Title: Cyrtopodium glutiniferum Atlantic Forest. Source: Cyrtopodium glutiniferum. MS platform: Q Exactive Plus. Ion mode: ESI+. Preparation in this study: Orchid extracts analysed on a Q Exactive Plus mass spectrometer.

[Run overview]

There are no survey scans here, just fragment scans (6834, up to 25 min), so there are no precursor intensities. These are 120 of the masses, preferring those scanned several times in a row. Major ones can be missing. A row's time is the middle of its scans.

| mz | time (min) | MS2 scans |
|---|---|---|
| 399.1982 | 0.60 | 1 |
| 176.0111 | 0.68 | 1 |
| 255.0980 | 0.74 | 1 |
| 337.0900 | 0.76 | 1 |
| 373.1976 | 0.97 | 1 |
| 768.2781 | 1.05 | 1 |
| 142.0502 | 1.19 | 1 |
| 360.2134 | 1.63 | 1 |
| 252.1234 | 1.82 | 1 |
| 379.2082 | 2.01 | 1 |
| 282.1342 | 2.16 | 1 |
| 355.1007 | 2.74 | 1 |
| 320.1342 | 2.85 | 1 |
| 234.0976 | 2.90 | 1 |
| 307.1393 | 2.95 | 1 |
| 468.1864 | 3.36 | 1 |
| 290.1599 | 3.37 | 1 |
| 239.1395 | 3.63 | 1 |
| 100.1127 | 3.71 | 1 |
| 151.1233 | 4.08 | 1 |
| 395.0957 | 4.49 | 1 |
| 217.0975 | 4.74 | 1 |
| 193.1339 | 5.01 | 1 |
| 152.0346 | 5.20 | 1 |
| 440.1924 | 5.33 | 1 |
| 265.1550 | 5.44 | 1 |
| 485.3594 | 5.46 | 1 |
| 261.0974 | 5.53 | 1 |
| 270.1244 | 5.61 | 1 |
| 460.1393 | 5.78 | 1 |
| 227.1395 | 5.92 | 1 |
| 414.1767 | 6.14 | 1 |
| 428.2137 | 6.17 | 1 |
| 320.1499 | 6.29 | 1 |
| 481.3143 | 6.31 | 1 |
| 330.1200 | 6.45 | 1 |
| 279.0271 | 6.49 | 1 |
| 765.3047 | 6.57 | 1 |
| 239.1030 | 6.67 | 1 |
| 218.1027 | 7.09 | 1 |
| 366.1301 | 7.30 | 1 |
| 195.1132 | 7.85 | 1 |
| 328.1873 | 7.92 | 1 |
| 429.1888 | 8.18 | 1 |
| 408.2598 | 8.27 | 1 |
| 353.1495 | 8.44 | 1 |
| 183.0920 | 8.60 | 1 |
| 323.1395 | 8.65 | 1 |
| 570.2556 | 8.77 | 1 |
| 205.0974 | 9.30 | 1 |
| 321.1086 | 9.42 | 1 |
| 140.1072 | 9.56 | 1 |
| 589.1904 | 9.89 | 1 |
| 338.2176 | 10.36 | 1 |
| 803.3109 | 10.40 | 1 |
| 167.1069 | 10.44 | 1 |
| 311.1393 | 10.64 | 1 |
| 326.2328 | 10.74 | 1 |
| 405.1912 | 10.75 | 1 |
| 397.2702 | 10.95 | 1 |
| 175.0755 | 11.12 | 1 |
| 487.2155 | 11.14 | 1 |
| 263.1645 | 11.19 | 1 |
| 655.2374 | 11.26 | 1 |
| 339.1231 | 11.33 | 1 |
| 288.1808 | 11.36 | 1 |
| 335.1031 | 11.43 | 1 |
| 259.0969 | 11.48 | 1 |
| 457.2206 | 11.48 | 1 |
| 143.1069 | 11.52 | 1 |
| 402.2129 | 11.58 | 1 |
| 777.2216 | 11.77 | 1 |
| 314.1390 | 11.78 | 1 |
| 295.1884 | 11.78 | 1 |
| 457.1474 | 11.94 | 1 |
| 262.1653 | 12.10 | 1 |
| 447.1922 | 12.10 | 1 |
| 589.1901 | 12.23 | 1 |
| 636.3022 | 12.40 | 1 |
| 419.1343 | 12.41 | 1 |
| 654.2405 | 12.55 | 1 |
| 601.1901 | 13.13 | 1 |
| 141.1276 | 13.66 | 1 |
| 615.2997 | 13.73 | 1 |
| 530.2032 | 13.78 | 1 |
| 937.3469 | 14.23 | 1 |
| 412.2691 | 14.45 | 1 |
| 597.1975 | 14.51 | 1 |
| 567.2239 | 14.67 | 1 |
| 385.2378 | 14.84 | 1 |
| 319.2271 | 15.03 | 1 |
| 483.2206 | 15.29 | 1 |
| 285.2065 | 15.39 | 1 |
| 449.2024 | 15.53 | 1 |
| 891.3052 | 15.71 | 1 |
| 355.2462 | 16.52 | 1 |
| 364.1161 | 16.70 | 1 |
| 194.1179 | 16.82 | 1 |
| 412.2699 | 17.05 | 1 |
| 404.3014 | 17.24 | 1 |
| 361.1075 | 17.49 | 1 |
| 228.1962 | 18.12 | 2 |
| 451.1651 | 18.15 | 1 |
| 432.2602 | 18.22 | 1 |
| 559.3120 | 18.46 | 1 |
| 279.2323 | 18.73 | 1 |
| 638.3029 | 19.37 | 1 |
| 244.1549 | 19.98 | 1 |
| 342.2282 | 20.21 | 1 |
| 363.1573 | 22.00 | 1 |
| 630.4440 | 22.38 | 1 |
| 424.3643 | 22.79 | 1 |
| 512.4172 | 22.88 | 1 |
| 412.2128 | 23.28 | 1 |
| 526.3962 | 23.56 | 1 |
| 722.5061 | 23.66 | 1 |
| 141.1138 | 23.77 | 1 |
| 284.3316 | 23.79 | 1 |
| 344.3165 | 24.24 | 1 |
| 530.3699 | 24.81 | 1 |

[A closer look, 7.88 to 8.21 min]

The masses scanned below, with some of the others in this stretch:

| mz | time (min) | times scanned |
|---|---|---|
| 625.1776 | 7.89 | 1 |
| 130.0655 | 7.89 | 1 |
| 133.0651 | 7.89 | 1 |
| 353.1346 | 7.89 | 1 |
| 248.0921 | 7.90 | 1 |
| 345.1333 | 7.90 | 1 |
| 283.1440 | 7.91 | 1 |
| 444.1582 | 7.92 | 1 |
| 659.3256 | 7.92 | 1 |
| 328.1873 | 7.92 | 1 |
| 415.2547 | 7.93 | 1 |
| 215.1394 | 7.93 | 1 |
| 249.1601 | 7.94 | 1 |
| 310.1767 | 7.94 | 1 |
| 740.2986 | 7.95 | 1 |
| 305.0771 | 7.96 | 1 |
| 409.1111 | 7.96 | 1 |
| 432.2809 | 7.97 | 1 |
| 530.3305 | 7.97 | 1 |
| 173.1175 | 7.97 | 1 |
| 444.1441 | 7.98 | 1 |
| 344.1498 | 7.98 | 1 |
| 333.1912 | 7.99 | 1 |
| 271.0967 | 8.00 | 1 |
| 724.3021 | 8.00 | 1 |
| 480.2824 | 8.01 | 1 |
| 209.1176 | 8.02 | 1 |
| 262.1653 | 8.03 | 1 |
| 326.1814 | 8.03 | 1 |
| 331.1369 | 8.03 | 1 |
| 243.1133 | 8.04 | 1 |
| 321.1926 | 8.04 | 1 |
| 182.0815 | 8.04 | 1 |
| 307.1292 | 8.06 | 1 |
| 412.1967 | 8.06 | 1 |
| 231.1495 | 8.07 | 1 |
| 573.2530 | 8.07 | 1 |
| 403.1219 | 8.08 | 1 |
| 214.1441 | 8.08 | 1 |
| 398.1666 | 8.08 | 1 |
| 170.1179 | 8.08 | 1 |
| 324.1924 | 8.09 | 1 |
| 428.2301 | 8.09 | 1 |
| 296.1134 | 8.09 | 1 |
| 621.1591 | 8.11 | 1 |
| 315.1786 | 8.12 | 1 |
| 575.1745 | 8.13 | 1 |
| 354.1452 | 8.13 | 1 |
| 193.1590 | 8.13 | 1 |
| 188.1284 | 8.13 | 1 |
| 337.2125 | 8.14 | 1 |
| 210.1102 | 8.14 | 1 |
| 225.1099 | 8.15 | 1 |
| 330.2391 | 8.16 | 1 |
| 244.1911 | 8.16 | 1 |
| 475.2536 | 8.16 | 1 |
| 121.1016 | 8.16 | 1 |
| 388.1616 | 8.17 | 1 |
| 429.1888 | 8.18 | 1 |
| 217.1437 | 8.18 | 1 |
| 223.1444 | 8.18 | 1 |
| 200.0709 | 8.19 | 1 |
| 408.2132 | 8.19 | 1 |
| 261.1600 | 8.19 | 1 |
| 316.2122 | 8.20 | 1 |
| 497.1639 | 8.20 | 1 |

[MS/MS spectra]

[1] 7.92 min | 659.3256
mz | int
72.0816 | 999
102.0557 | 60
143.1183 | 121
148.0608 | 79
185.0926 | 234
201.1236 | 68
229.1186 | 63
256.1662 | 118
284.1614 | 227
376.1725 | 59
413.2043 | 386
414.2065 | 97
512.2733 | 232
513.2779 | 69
Likely formula C28H46N6O12 ([M+H]+, ion C28H47N6O12+). Likely class: Carboxylic acids and derivatives.
Possible structures for C28H46N6O12 [M+H]+ (probability):
CC(=O)NC(C)C(=O)NC(C)C(=O)NC(C(=O)NC(CCC(=O)O)C(=O)NC(C(=O)NC(CCC(=O)O)C(=O)O)C(C)C)C(C)C (in silico) 12%
not listed 88%

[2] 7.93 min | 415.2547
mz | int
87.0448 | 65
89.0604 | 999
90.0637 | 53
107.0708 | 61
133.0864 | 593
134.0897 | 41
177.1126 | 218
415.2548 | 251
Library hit: Nonaethylene glycol; C18H38O10; [M+H]+; OCCOCCOCCOCCOCCOCCOCCOCCOCCO. Class: Organooxygen compounds.

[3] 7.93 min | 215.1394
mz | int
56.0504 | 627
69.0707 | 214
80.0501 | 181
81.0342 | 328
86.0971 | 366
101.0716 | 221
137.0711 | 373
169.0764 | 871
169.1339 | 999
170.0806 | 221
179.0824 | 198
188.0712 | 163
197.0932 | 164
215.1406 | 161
Likely formula C10H18N2O3 ([M+H]+, ion C10H19N2O3+). Likely class: Carboxylic acids and derivatives.

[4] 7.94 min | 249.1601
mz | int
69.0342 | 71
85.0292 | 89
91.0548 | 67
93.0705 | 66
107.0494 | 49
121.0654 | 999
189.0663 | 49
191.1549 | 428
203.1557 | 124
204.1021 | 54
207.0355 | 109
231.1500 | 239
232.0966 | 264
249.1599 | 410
The ion is C14H21N2O2+.

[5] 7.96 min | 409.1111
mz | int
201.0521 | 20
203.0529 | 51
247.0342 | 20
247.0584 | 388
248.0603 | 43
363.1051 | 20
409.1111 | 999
Likely formula C17H22O10 ([M+Na]+, ion C17H22NaO10+).

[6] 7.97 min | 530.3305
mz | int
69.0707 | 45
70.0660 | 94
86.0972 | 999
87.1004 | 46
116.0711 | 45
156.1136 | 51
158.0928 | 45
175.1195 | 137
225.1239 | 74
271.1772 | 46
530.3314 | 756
The ion is C23H44N7O7+.

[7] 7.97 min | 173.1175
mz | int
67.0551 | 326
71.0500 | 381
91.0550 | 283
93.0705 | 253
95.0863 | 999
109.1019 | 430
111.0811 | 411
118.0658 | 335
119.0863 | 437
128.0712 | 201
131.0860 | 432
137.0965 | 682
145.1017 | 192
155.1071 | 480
Level 4: C9H17O3+.

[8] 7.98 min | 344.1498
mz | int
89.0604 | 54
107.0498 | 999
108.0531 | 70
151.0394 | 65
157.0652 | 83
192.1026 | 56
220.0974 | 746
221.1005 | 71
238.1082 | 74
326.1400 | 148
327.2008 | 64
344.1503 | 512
The ion is C19H22NO5+.

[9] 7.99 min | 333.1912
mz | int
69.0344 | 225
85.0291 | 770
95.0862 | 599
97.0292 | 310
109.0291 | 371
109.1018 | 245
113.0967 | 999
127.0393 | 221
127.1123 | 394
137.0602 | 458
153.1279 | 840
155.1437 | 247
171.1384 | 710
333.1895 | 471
The ion is C16H29O7+.

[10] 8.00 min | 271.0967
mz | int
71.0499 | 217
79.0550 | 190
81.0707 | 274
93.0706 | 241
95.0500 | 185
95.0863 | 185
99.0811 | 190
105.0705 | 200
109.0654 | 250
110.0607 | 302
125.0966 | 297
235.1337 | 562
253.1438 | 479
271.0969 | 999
Tentative composition C16H15O4+.

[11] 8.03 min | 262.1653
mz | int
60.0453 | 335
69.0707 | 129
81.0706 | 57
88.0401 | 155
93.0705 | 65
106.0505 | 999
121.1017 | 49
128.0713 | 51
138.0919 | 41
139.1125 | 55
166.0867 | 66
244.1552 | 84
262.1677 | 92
Likely formula C12H23NO5 ([M+H]+, ion C12H24NO5+). Likely class: Carboxylic acids and derivatives.

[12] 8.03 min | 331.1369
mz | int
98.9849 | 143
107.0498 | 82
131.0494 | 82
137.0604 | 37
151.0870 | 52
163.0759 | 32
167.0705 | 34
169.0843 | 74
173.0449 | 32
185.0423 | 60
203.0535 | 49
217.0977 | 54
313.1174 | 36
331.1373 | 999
Likely formula C13H24O8 ([M+Na]+, ion C13H24NaO8+).

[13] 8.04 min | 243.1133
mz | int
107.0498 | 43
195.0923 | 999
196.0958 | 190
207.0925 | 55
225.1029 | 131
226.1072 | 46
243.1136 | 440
Likely formula C14H14N2O2 ([M+H]+, ion C14H15N2O2+). Likely class: Harmala alkaloids.
Possible structures for C14H14N2O2 [M+H]+ (probability):
Fusarindole C, OCCC(O)c1nccc2c1[nH]c1ccccc12 45%
2-(10-hydroxyphenazin-5-yl)ethanol, OCCN1c2ccccc2N(O)c2ccccc21 13%
Cordysinin E, OCC(O)Cc1nccc2c1[nH]c1ccccc12 5%
not listed 37%

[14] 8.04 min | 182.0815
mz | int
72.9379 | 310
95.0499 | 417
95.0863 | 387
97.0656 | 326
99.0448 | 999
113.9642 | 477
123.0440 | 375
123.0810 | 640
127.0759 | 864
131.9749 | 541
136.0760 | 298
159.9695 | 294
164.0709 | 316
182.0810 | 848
The ion is C9H12NO3+.

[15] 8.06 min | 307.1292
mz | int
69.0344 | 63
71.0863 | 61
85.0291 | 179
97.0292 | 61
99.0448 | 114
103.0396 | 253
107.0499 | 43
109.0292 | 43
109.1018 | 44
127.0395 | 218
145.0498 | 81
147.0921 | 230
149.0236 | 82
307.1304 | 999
Tentative composition C15H19N2O5+.

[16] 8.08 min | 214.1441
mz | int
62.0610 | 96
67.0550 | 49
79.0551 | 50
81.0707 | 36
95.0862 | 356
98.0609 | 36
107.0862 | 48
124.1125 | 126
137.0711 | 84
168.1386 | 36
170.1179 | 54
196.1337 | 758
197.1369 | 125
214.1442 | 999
The ion is C11H20NO3+.

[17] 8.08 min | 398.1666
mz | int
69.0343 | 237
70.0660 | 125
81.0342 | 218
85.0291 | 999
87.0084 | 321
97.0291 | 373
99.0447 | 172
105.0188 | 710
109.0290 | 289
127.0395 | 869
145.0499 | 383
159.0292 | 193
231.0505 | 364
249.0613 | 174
Likely formula C15H24O11 ([M+NH4]+, ion C15H28NO11+).

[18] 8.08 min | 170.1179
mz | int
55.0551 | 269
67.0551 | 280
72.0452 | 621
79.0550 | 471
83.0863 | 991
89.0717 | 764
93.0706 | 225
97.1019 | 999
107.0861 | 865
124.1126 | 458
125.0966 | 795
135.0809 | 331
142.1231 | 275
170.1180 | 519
The ion is C9H16NO2+.

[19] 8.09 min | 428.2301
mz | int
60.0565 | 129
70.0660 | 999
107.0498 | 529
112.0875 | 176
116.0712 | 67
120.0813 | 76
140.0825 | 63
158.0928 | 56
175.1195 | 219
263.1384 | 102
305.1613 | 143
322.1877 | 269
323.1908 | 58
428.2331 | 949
Likely formula C22H29N5O4 ([M+H]+, ion C22H30N5O4+). Likely class: Carboxylic acids and derivatives.

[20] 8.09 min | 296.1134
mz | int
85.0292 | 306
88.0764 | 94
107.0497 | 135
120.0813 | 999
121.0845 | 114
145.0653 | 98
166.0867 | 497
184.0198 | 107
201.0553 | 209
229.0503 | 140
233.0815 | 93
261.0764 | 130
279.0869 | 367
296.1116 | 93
The ion is C14H18NO6+. Likely class: Carboxylic acids and derivatives.

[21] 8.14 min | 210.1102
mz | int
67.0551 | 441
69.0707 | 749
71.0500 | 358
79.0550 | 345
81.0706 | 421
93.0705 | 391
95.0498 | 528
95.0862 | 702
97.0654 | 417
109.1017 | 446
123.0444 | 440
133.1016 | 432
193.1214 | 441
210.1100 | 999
The ion is C9H17NNaO3+. This ion alone may not settle the call.

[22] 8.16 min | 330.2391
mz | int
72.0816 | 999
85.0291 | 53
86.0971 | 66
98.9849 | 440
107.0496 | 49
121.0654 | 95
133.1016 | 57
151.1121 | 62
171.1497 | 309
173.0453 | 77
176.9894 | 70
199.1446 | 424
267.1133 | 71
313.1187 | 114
Likely formula C16H31N3O4 ([M+H]+, ion C16H32N3O4+).
Possible structures for C16H31N3O4 [M+H]+ (probability):
Val-Val-Leu, CC(C)CC(NC(=O)C(NC(=O)C(N)C(C)C)C(C)C)C(=O)O 9%
Val-Val-Ile, CCC(C)C(NC(=O)C(NC(=O)C(N)C(C)C)C(C)C)C(=O)O 8%
not listed 83%

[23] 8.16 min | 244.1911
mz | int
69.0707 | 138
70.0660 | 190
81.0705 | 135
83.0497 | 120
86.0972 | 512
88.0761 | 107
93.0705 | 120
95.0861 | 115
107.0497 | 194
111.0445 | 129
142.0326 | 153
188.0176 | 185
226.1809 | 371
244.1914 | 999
The ion is C13H26NO3+.

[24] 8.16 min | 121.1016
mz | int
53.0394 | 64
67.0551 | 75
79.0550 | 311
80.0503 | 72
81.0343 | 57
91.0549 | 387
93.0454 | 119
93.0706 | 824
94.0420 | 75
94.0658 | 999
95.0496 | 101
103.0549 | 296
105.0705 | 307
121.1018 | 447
Precursor loses C2H4 to 93.0706, C3H6 to 79.0550. The ion is C9H13+. Possibly formed in the source.

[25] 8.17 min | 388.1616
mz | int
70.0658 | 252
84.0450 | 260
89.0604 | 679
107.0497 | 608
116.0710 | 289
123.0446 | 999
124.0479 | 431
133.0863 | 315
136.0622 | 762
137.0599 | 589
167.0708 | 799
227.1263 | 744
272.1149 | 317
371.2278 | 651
Fragments with one fitting formula: 136.0622 C5H6N5+, 133.0863 C6H13O3+, 123.0446 C7H7O2+, 107.0497 C7H7O+, 89.0604 C4H9O2+.

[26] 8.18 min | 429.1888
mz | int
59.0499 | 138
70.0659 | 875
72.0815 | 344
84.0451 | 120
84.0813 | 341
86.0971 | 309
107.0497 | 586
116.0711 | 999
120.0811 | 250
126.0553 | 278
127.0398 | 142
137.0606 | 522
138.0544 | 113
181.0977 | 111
Fragments with one fitting formula: 137.0606 C8H9O2+, 116.0711 C5H10NO2+, 107.0497 C7H7O+, 72.0815 C4H10N+, 70.0659 C4H8N+.

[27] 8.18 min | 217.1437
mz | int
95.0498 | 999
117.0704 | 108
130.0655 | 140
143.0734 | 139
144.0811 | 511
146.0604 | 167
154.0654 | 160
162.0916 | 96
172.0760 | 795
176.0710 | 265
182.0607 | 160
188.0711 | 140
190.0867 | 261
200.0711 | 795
Tentative composition C11H21O4+. Some main peaks are unassigned, so the spectrum may be mixed.

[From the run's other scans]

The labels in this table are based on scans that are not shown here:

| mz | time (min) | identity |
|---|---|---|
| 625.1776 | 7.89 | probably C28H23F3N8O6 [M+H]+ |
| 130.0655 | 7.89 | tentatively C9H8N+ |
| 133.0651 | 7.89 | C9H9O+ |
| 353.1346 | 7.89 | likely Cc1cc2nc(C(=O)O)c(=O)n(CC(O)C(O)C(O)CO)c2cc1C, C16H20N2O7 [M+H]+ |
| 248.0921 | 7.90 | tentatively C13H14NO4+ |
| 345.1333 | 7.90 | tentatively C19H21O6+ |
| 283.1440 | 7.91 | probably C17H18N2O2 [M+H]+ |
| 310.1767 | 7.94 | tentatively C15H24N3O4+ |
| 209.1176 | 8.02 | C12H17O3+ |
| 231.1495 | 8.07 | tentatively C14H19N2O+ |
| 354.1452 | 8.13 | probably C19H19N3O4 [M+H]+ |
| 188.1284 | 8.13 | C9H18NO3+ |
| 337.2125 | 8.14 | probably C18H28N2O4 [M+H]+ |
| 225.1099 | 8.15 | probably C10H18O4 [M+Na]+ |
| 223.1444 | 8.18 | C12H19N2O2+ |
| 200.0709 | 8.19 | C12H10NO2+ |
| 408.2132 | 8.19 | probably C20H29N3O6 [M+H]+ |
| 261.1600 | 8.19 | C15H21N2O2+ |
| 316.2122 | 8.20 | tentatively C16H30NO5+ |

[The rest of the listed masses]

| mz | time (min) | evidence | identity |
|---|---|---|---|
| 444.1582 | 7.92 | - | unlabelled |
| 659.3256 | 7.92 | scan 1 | probably C28H46N6O12 [M+H]+ |
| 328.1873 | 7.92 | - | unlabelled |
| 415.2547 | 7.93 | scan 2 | putatively Nonaethylene glycol, C18H38O10 [M+H]+, usually a lab contaminant |
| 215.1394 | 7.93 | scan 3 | probably C10H18N2O3 [M+H]+ |
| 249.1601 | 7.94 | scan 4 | C14H21N2O2+ |
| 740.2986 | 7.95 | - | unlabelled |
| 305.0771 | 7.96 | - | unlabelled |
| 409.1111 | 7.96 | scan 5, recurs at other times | probably C17H22O10 [M+Na]+ (perhaps background, or a peak's tail) |
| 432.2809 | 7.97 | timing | probably [M+NH4]+ of the molecule that gives 415.2547 (putatively Nonaethylene glycol), usually a lab contaminant |
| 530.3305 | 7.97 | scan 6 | C23H44N7O7+ |
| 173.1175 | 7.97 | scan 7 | C9H17O3+ |
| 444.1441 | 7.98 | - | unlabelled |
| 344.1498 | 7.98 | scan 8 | C19H22NO5+ |
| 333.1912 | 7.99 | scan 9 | C16H29O7+ |
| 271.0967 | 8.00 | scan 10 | tentatively C16H15O4+ |
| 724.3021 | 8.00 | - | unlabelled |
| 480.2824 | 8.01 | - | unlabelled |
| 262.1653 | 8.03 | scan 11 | probably C12H23NO5 [M+H]+ |
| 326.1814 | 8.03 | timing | probably [M+NH4]+ of the molecule that gives 331.1369 (C13H24O8) |
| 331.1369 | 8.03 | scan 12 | probably C13H24O8 [M+Na]+ |
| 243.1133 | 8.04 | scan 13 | probably C14H14N2O2 [M+H]+ |
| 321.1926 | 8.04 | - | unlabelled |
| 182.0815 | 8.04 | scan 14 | C9H12NO3+ |
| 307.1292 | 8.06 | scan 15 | tentatively C15H19N2O5+ |
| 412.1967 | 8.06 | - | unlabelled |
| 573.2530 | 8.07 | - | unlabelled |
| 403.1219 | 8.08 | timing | probably [M+Na]+ of the molecule that gives 398.1666 (C15H24O11) |
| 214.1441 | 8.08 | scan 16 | C11H20NO3+ |
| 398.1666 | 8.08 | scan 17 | probably C15H24O11 [M+NH4]+ |
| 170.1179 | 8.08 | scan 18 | C9H16NO2+ |
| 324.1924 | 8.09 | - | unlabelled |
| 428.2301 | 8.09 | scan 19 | probably C22H29N5O4 [M+H]+ |
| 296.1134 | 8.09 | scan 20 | C14H18NO6+ |
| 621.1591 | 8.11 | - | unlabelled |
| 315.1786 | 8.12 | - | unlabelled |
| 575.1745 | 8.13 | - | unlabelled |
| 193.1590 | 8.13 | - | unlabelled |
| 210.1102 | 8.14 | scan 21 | probably C9H17NNaO3+ |
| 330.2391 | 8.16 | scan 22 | probably C16H31N3O4 [M+H]+ |
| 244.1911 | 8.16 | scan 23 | C13H26NO3+ |
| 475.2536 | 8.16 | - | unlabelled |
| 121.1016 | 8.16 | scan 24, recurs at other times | C9H13+ (perhaps background, or a peak's tail) |
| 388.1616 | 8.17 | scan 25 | unlabelled |
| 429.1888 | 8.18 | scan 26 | unlabelled |
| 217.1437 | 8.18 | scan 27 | tentatively C11H21O4+ (the spectrum may be mixed) |
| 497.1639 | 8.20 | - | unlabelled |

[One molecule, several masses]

- At 7.93 min, 2 masses probably come from one molecule, putatively Nonaethylene glycol (C18H38O10), usually a lab contaminant: 415.2547 [M+H]+ and 432.2809 [M+NH4]+.
- At 8.03 min, 2 masses probably come from one molecule, C13H24O8: 331.1369 [M+Na]+ and 326.1814 [M+NH4]+.
- At 8.08 min, 2 masses probably come from one molecule, C15H24O11: 398.1666 [M+NH4]+ and 403.1219 [M+Na]+.